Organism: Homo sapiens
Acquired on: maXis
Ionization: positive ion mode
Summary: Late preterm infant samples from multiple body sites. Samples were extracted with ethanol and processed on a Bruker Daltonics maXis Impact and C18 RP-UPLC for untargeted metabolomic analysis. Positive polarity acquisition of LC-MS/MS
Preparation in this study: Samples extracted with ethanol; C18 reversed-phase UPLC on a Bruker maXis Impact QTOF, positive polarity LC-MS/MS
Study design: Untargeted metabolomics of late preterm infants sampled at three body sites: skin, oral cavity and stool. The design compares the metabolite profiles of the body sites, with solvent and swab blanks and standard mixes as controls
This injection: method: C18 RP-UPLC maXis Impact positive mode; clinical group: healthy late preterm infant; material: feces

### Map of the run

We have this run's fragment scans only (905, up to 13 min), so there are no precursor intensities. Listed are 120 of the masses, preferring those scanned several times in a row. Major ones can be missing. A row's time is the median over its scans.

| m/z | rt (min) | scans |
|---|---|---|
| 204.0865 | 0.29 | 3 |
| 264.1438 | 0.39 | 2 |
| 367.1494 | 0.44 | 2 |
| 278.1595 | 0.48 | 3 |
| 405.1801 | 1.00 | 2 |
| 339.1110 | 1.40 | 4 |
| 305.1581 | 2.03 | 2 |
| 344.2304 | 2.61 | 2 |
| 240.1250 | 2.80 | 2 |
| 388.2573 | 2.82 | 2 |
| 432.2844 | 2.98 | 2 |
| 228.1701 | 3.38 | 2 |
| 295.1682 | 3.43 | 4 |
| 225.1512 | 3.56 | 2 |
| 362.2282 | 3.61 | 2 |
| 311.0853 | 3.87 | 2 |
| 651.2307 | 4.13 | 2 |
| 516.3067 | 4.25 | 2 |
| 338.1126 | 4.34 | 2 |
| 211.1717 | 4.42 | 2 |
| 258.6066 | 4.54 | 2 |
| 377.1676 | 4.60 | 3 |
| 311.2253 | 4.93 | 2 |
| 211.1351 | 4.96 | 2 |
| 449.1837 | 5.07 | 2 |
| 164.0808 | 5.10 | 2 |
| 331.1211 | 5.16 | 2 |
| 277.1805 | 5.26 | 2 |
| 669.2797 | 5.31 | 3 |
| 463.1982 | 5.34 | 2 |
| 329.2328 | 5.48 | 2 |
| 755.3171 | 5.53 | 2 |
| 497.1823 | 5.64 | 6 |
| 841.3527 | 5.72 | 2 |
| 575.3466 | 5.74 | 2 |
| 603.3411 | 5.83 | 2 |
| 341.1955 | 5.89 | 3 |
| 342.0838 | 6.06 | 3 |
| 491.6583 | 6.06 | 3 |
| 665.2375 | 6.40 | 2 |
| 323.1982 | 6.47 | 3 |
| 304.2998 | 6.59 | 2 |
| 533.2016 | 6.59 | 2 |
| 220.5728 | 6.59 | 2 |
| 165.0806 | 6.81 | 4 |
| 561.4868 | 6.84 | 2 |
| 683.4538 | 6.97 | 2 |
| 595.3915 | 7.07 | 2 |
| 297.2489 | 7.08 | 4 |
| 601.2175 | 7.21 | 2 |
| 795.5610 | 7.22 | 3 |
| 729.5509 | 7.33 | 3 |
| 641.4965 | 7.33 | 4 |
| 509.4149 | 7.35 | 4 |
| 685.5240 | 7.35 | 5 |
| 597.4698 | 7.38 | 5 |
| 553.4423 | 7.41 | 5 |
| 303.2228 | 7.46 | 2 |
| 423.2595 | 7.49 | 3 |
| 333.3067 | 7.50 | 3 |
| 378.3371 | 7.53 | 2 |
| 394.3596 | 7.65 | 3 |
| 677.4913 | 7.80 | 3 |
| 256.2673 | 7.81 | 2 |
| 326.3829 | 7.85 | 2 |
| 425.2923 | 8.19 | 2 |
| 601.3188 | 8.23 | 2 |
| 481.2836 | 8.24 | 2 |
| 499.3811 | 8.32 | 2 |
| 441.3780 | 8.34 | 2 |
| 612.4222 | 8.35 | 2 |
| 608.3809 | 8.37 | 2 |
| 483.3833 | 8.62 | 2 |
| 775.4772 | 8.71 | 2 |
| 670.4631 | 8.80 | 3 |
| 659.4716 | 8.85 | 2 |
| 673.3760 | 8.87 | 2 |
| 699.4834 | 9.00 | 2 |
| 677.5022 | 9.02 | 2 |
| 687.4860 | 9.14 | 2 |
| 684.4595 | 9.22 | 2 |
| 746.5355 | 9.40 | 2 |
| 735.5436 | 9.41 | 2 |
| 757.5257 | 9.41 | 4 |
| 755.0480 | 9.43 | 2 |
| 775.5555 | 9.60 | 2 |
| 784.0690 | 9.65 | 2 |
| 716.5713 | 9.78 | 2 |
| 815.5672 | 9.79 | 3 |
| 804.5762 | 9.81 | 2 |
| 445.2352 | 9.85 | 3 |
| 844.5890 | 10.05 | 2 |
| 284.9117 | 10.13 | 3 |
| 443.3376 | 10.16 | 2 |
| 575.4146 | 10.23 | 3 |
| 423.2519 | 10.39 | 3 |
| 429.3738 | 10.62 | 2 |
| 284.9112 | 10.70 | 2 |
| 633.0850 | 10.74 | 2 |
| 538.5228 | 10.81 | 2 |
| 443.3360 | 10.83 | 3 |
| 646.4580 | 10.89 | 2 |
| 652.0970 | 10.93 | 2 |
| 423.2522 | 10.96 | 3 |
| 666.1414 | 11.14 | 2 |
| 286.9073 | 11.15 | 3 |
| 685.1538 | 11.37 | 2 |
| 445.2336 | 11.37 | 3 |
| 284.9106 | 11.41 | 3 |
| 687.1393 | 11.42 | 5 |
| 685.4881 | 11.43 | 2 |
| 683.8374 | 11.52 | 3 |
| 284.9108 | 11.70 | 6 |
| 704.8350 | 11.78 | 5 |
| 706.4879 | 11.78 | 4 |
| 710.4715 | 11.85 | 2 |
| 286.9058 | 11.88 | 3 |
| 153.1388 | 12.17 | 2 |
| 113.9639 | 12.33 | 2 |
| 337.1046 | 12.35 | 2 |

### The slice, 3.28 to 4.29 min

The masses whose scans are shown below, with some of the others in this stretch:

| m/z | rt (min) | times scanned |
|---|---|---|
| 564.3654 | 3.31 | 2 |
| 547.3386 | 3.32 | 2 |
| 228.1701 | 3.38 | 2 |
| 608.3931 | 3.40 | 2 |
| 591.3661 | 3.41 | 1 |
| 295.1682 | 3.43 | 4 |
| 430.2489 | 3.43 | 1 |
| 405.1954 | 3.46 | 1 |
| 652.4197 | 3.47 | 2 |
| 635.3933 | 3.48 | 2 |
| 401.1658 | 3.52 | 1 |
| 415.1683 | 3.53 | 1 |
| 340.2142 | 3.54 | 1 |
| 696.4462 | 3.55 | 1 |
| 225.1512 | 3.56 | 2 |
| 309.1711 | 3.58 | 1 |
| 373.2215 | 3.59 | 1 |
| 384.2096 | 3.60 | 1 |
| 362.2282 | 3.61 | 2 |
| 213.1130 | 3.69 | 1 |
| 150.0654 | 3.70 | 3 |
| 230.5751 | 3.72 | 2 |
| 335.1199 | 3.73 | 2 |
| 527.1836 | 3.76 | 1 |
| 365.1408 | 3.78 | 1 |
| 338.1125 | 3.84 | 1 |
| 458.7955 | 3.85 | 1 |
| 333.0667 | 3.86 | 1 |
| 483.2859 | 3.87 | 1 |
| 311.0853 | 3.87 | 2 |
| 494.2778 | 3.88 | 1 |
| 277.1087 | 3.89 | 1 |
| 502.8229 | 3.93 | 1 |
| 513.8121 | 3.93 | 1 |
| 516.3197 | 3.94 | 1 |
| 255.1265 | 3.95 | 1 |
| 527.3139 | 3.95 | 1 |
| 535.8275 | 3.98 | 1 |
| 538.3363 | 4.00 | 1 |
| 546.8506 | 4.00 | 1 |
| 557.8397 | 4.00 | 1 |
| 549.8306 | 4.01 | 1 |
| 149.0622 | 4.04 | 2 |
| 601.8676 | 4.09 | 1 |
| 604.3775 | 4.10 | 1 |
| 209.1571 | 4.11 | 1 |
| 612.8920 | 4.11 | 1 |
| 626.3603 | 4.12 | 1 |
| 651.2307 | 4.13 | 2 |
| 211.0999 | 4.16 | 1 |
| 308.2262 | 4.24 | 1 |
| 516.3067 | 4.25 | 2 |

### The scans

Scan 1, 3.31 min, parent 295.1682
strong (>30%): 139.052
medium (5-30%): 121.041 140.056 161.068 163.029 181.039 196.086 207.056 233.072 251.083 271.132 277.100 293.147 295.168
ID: Ion C15H23N2O4+, likely [M+H]+ of C15H22N2O4; structure open. This scan alone may not settle the call.
Fragment ions: 121.041 C6H5N2O+; 139.052 C6H7N2O2+; 295.168 C15H23N2O4+ precursor

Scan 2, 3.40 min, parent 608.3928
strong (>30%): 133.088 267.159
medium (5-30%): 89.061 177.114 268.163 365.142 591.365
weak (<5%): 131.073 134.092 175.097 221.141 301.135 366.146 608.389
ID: Likely HO-PEG13-OH, OCCOCCOCCOCCOCCOCCOCCOCCOCCOCCOCCOCCOCCO (C26H54O14, [M+NH4]+). This scan alone may not settle the call.
Candidates for C26H54O14 [M+NH4]+, with the chance of each: 75% HO-PEG13-OH, OCCOCCOCCOCCOCCOCCOCCOCCOCCOCCOCCOCCOCCO; 25% other
Fragment ions: 89.061 C4H9O2+ (*CCOCCO); 133.088 C6H13O3+ (*CCOCCOCCO); 175.097 C8H15O4+; 177.114 C8H17O4+ (*CCOCCOCCOCCO); 221.141 C10H21O5+ (*CCOCCOCCOCCOCCO); 267.159 C15H23O4+; 591.365 C26H55O14+; 608.389 C26H58NO14+ precursor

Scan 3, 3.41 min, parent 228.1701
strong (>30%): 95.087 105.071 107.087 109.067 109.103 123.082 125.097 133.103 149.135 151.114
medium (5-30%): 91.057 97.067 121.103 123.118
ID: Ion C13H23O3+, likely [M+H]+ of C13H22O3; structure open. The selected precursor is its M+1 isotope peak.

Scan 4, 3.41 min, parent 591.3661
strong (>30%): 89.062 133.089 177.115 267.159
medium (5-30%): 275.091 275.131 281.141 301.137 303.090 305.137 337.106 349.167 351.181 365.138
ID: Elutes with scan 2, and the two masses fit one molecule, C26H54O14, as [M+NH4]+ there and [M+H]+ here. So this ion is probably C26H55O14+.
Fragment ions: 89.062 C4H9O2+; 177.115 C8H17O4+; 267.159 C15H23O4+; 275.091 C15H15O5+; 275.131 C16H19O4+; 281.141 C15H21O5+

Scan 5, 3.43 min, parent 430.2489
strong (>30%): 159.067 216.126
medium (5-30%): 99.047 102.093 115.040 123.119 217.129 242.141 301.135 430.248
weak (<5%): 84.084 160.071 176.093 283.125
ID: Likely COC(=O)CCC(=O)OCCN1C(C)(C)CC(OC(=O)CCC(=O)OC)CC1(C)C (C21H35NO8, [M+H]+). Class: Carboxylic acids and derivatives.
Candidates for C21H35NO8 [M+H]+, with the chance of each: 78% COC(=O)CCC(=O)OCCN1C(C)(C)CC(OC(=O)CCC(=O)OC)CC1(C)C; 22% other
Fragment ions: 102.093 C5H12NO+; 115.040 C5H7O3+ (*C(=O)CCC(=O)OC); 123.119 C9H15+; 159.067 C7H11O4+ (*CCOC(=O)CCC(=O)OC); 176.093 C7H14NO4+; 216.126 C10H18NO4+; 242.141 C12H20NO4+; 430.248 C21H36NO8+ precursor

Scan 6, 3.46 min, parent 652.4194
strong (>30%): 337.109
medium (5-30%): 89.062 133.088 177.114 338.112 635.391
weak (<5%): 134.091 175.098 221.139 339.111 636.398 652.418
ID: Tentative composition C28H62NO15+.

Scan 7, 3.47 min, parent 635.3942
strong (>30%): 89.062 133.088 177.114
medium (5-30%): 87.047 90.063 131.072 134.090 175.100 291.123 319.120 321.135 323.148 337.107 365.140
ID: Likely HO-PEG14-OH, OCCOCCOCCOCCOCCOCCOCCOCCOCCOCCOCCOCCOCCOCCO (C28H58O15, [M+H]+). Class: Organooxygen compounds.
Candidates for C28H58O15 [M+H]+, with the chance of each: 79% HO-PEG14-OH, OCCOCCOCCOCCOCCOCCOCCOCCOCCOCCOCCOCCOCCOCCO; 21% other
Fragment ions: 89.062 C4H9O2+ (*CCOCCO); 131.072 C6H11O3+; 133.088 C6H13O3+ (*CCOCCOCCO); 177.114 C8H17O4+ (*CCOCCOCCOCCO); 291.123 C16H19O5+; 319.120 C17H19O6+; 321.135 C17H21O6+

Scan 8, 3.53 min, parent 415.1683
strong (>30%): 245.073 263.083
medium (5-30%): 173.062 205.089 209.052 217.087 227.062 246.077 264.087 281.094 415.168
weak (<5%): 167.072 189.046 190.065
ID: Formula candidates: C22H27N2O4S+, score 0.39. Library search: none.

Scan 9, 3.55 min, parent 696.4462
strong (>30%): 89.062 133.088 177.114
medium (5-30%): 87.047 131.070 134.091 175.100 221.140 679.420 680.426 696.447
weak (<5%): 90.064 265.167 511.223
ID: Likely HO-PEG15-OH, OCCOCCOCCOCCOCCOCCOCCOCCOCCOCCOCCOCCOCCOCCOCCO (C30H62O16, [M+NH4]+). This scan alone may not settle the call.
Candidates for C30H62O16 [M+NH4]+, with the chance of each: 72% HO-PEG15-OH, OCCOCCOCCOCCOCCOCCOCCOCCOCCOCCOCCOCCOCCOCCOCCO; 28% other
Fragment ions: 89.062 C4H9O2+ (*CCOCCO); 131.070 C6H11O3+; 133.088 C6H13O3+ (*CCOCCOCCO); 177.114 C8H17O4+ (*CCOCCOCCOCCO); 221.140 C10H21O5+ (*CCOCCOCCOCCOCCO); 265.167 C12H25O6+ (*CCOCCOCCOCCOCCOCCO); 511.223 C18H39O16+; 679.420 C30H63O16+; 696.447 C30H66NO16+ precursor

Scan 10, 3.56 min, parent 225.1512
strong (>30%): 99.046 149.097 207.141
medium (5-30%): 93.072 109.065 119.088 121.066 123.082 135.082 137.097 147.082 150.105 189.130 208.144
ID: Ion C13H21O3+, likely [M+H]+ of C13H20O3; structure open. This scan alone may not settle the call.
Fragment ions: 93.072 C7H9+; 99.046 C5H7O2+; 109.065 C7H9O+; 121.066 C8H9O+; 123.082 C8H11O+; 135.082 C9H11O+; 137.097 C9H13O+; 147.082 C10H11O+; 149.097 C10H13O+; 189.130 C13H17O+; 207.141 C13H19O2+

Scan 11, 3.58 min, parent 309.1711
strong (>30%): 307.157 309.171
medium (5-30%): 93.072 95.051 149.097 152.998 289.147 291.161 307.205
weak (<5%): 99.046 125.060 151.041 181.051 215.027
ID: Tentative composition C15H26NaO5+. This scan alone may not settle the call.

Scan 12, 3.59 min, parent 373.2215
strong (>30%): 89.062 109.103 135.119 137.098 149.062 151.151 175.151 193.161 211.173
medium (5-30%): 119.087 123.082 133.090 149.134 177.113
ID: Ion C19H33O7+, likely [M+H]+ of C19H32O7; structure open. Class: Fatty Acyls.
Candidates for C19H32O7 [M+H]+, with the chance of each: 12% CC1=CC(=O)CC(C)(C)C1CCC(C)OC1OC(CO)C(O)C(O)C1O; 88% other
Fragment ions: 89.062 C4H9O2+; 109.103 C8H13+; 119.087 C9H11+; 123.082 C8H11O+; 135.119 C10H15+; 137.098 C9H13O+; 149.062 C9H9O2+; 149.134 C11H17+; 151.151 C11H19+; 175.151 C13H19+; 177.113 C8H17O4+; 193.161 C13H21O+; 211.173 C13H23O2+

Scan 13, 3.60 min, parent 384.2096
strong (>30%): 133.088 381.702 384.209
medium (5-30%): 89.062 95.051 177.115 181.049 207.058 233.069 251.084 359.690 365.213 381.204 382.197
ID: Low-mass fragments fit 95.051 C6H7O+, 89.062 C4H9O2+. Possible markers: 89.062 (polyethylene glycol unit). Formula: undetermined. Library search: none.

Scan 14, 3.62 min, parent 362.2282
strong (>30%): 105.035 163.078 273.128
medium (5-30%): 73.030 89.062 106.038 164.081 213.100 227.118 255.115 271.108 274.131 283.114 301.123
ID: Low-mass fragments fit 89.062 C4H9O2+, 73.030 C3H5O2+. Possible markers: 89.062 (polyethylene glycol unit). Formula: undetermined. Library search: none.

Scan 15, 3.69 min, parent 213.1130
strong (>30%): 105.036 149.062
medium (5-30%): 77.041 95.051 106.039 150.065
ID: Tentative composition C11H17O4+. This scan alone may not settle the call. Much of the strong signal is not assigned to this ion.

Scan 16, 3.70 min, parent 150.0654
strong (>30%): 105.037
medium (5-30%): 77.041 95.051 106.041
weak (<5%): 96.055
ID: Tentative composition C7H8N3O+. This scan alone may not settle the call. Much of the strong signal is not assigned to this ion.

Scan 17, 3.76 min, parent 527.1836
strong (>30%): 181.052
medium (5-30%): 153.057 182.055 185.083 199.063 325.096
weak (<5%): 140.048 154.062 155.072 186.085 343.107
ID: Tentatively COc1cc(C(=O)OCC2OC(Oc3cc(OC)c(OC)c(OC)c3)C(O)C(O)C2O)cc(OC)c1O or a related isomer (C24H30O13, [M+H]+). Class: Tannins. This scan alone may not settle the call.
Candidates for C24H30O13 [M+H]+, with the chance of each: 10% COc1cc(C(=O)OCC2OC(Oc3cc(OC)c(OC)c(OC)c3)C(O)C(O)C2O)cc(OC)c1O; 3% COc1cc(OC)c(OC2OC(COC(=O)c3cc(OC)c(O)c(OC)c3)C(O)C(O)C2O)c(OC)c1 (in silico); 87% other
Fragment ions: 181.052 C9H9O4+; 185.083 C9H13O4+; 199.063 C9H11O5+; 325.096 C15H17O8+

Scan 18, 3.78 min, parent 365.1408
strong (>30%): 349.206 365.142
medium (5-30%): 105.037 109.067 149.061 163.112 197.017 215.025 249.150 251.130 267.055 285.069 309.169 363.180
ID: Tentative composition C20H22NaO5+. This scan alone may not settle the call.

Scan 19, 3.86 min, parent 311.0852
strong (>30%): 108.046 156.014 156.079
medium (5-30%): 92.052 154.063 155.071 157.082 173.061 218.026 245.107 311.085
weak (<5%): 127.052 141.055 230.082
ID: Tentatively Sulfadimethoxine, COc1cc(NS(=O)(=O)c2ccc(N)cc2)nc(OC)n1 or a related isomer (C12H14N4O4S, [M+H]+). This scan alone may not settle the call.
Candidates for C12H14N4O4S [M+H]+, with the chance of each: 24% Sulfadimethoxine, COc1cc(NS(=O)(=O)c2ccc(N)cc2)nc(OC)n1; 7% Sulfadoxine, COc1ncnc(NS(=O)(=O)c2ccc(N)cc2)c1OC; 3% sulphamoprine, COc1cc(OC)nc(NS(=O)(=O)c2ccc(N)cc2)n1; 66% other
Fragment ions: 155.071 C8H11O3+; 156.014 C6H6NO2S+; 245.107 C12H13N4O2+; 311.085 C12H15N4O4S+ precursor

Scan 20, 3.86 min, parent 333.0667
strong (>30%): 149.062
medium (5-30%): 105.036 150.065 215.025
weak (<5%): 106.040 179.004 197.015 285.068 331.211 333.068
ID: Comes out with scan 19, and the two masses fit one molecule, C12H14N4O4S, as [M+H]+ there and [M+Na]+ here. Tentatively Sulfadimethoxine, COc1cc(NS(=O)(=O)c2ccc(N)cc2)nc(OC)n1 (C12H14N4O4S, [M+Na]+). Class: Benzene and substituted derivatives. Another ion of the same compound would help confirm this.
Fragment ions: 149.062 C9H9O2+; 333.068 C12H14N4NaO4S+ precursor

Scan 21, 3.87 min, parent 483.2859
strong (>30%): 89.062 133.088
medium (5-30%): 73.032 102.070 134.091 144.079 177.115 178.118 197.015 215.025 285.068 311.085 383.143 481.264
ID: Formula: undetermined. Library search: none.

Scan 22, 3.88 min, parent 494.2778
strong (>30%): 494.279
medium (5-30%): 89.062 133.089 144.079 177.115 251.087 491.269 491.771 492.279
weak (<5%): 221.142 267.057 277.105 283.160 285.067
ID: Tentative composition C24H41NNaO8+. Another ion of the same compound would help confirm this.

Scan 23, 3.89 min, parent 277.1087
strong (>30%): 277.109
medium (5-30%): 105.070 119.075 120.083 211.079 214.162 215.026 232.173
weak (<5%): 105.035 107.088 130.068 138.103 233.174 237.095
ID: Tentative composition C13H18NaO5+. This scan alone may not settle the call.

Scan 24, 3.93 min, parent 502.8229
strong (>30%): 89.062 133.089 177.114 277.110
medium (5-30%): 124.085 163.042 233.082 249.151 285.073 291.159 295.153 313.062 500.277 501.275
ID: Low-mass fragments fit 89.062 C4H9O2+. Possible markers: 89.062 (polyethylene glycol unit). Formula: undetermined. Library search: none.

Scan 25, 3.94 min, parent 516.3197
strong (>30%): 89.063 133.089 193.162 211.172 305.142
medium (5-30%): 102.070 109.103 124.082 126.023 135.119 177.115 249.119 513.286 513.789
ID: Tentative composition C26H46NO9+. This scan alone may not settle the call.
Fragment ions: 109.103 C8H13+; 135.119 C10H15+; 193.162 C13H21O+; 211.172 C13H23O2+

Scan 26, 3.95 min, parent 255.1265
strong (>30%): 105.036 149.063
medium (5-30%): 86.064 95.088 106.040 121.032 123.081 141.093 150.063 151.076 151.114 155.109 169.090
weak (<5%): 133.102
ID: Low-mass fragments fit 151.114 C10H15O+. Formula candidates: C10H23O5S+, score 0.10. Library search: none.

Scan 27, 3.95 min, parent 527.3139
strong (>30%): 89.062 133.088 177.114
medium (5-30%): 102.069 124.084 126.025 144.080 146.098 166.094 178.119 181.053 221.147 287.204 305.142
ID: Tentative composition C24H47O12+. This scan alone may not settle the call.
Fragment ions: 89.062 C4H9O2+; 133.088 C6H13O3+; 177.114 C8H17O4+; 287.204 C19H27O2+

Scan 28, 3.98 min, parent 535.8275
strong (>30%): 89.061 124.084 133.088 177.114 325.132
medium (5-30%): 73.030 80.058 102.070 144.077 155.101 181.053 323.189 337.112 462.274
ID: Low-mass fragments fit 89.061 C4H9O2+, 73.030 C3H5O2+. Possible markers: 89.061 (polyethylene glycol unit). Formula: undetermined. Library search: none.

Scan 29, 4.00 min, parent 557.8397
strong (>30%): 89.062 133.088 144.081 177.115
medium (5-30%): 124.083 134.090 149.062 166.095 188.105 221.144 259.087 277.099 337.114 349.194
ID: Low-mass fragments fit 89.062 C4H9O2+. Possible markers: 89.062 (polyethylene glycol unit). Formula: undetermined. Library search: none.

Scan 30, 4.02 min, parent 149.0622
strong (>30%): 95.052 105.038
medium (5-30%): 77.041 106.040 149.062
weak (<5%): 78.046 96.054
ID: Formula candidates: C6H13O2S+, score 0.26. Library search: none.

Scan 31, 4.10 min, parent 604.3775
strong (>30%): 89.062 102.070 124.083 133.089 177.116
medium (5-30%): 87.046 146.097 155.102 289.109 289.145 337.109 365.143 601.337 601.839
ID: Low-mass fragments fit 89.062 C4H9O2+, 87.046 C4H7O2+. Possible markers: 89.062 (polyethylene glycol unit). Formula: undetermined. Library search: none.

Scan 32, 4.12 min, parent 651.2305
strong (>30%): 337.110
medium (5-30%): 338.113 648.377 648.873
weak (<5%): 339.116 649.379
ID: Formula candidates: C31H39O15+, score 0.33. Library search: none.

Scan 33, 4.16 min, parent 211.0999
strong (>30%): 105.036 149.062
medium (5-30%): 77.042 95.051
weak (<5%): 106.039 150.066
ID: Formula candidates: C8H19O4S+, score 0.37. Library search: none.

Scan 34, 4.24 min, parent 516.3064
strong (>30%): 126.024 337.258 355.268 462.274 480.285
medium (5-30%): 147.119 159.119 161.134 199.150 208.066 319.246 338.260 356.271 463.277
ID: Likely taurohyocholic acid, CC(CCC(=O)NCCS(=O)(=O)O)C1CCC2C3C(O)C(O)C4CC(O)CCC4(C)C3CCC12C (C26H45NO7S, [M+H]+). Class: Steroids and steroid derivatives.
Candidates for C26H45NO7S [M+H]+, with the chance of each: 74% taurohyocholic acid, CC(CCC(=O)NCCS(=O)(=O)O)C1CCC2C3C(O)C(O)C4CC(O)CCC4(C)C3CCC12C; 26% other
Fragment ions: 126.024 C2H8NO3S+; 159.119 C12H15+; 161.134 C12H17+; 199.150 C15H19+; 208.066 C7H14NO4S+ (*C(C)CCC(=O)NCCS(=O)(=O)O); 462.274 C26H40NO4S+; 480.285 C26H42NO5S+

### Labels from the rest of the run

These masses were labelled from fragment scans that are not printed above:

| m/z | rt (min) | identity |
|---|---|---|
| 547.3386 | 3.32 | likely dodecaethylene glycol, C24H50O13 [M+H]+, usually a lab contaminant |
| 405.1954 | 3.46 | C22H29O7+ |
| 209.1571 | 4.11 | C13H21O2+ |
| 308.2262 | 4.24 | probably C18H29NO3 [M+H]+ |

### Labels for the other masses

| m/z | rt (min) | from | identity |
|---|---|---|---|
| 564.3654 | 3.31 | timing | probably [M+NH4]+ of the molecule that gives 547.3386 (likely dodecaethylene glycol), usually a lab contaminant |
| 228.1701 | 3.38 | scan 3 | perhaps an isotope peak of C13H23O3+ |
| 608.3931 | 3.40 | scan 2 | likely HO-PEG13-OH, C26H54O14 [M+NH4]+, usually a lab contaminant |
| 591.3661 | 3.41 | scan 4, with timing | probably [M+H]+ of the molecule that gives 608.3931 (likely HO-PEG13-OH), usually a lab contaminant |
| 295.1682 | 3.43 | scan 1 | probably C15H22N2O4 [M+H]+ |
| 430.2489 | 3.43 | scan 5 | likely COC(=O)CCC(=O)OCCN1C(C)(C)CC(OC(=O)CCC(=O)OC)CC1(C)C, C21H35NO8 [M+H]+, usually a lab contaminant |
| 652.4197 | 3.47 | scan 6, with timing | probably [M+NH4]+ of the molecule that gives 635.3933 (likely HO-PEG14-OH), usually a lab contaminant |
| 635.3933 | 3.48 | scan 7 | likely HO-PEG14-OH, C28H58O15 [M+H]+, usually a lab contaminant |
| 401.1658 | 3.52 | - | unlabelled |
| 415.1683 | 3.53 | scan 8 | unlabelled |
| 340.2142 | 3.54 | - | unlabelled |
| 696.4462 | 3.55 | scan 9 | likely HO-PEG15-OH, C30H62O16 [M+NH4]+, usually a lab contaminant |
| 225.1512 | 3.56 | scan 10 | probably C13H20O3 [M+H]+ |
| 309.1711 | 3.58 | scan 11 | tentatively C15H26NaO5+ |
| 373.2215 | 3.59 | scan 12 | probably C19H32O7 [M+H]+ |
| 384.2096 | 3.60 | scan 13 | unlabelled |
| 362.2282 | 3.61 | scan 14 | unlabelled |
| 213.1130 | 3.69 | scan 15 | tentatively C11H17O4+ (the spectrum may be mixed) |
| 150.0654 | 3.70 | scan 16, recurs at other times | tentatively C7H8N3O+ (the spectrum may be mixed) (perhaps background, or a peak's tail) |
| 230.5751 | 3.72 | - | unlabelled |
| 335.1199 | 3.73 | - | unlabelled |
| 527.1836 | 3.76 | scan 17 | tentatively COc1cc(C(=O)OCC2OC(Oc3cc(OC)c(OC)c(OC)c3)C(O)C(O)C2O)cc(OC)c1O or an isomer, C24H30O13 [M+H]+ |
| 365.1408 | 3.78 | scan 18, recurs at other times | tentatively C20H22NaO5+ (perhaps background, or a peak's tail) |
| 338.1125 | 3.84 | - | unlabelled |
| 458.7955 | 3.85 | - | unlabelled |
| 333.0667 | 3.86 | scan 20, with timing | probably [M+Na]+ of the molecule that gives 311.0853 (tentatively Sulfadimethoxine or an isomer), often an added standard |
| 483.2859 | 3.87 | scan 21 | unlabelled |
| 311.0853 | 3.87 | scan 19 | tentatively Sulfadimethoxine or an isomer, C12H14N4O4S [M+H]+, often an added standard |
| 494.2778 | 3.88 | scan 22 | tentatively C24H41NNaO8+ |
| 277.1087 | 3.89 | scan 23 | tentatively C13H18NaO5+ |
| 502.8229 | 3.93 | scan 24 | unlabelled |
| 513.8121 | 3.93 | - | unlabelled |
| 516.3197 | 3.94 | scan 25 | tentatively C26H46NO9+ |
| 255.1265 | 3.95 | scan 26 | unlabelled |
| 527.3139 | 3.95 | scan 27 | tentatively C24H47O12+ |
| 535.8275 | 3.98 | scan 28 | unlabelled |
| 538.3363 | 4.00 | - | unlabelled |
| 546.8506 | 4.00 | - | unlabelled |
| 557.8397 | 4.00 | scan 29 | unlabelled |
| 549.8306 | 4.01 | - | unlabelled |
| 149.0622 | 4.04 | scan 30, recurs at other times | unlabelled (perhaps background, or a peak's tail) |
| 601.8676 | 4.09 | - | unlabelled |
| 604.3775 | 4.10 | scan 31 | unlabelled |
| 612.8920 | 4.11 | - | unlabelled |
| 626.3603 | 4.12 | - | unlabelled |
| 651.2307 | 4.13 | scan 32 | unlabelled |
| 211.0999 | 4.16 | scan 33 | unlabelled |
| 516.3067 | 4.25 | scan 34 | likely taurohyocholic acid, C26H45NO7S [M+H]+ |

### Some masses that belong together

- At 3.32 min, 2 masses probably come from one molecule, likely dodecaethylene glycol (C24H50O13), usually a lab contaminant: 547.3386 [M+H]+ and 564.3654 [M+NH4]+.
- At 3.40 min, 2 masses probably come from one molecule, likely HO-PEG13-OH (C26H54O14), usually a lab contaminant: 608.3931 [M+NH4]+ and 591.3661 [M+H]+.
- At 3.48 min, 2 masses probably come from one molecule, likely HO-PEG14-OH (C28H58O15), usually a lab contaminant: 635.3933 [M+H]+ and 652.4197 [M+NH4]+.
- At 3.87 min, 2 masses probably come from one molecule, tentatively Sulfadimethoxine or an isomer (C12H14N4O4S), often an added standard: 311.0853 [M+H]+ and 333.0667 [M+Na]+.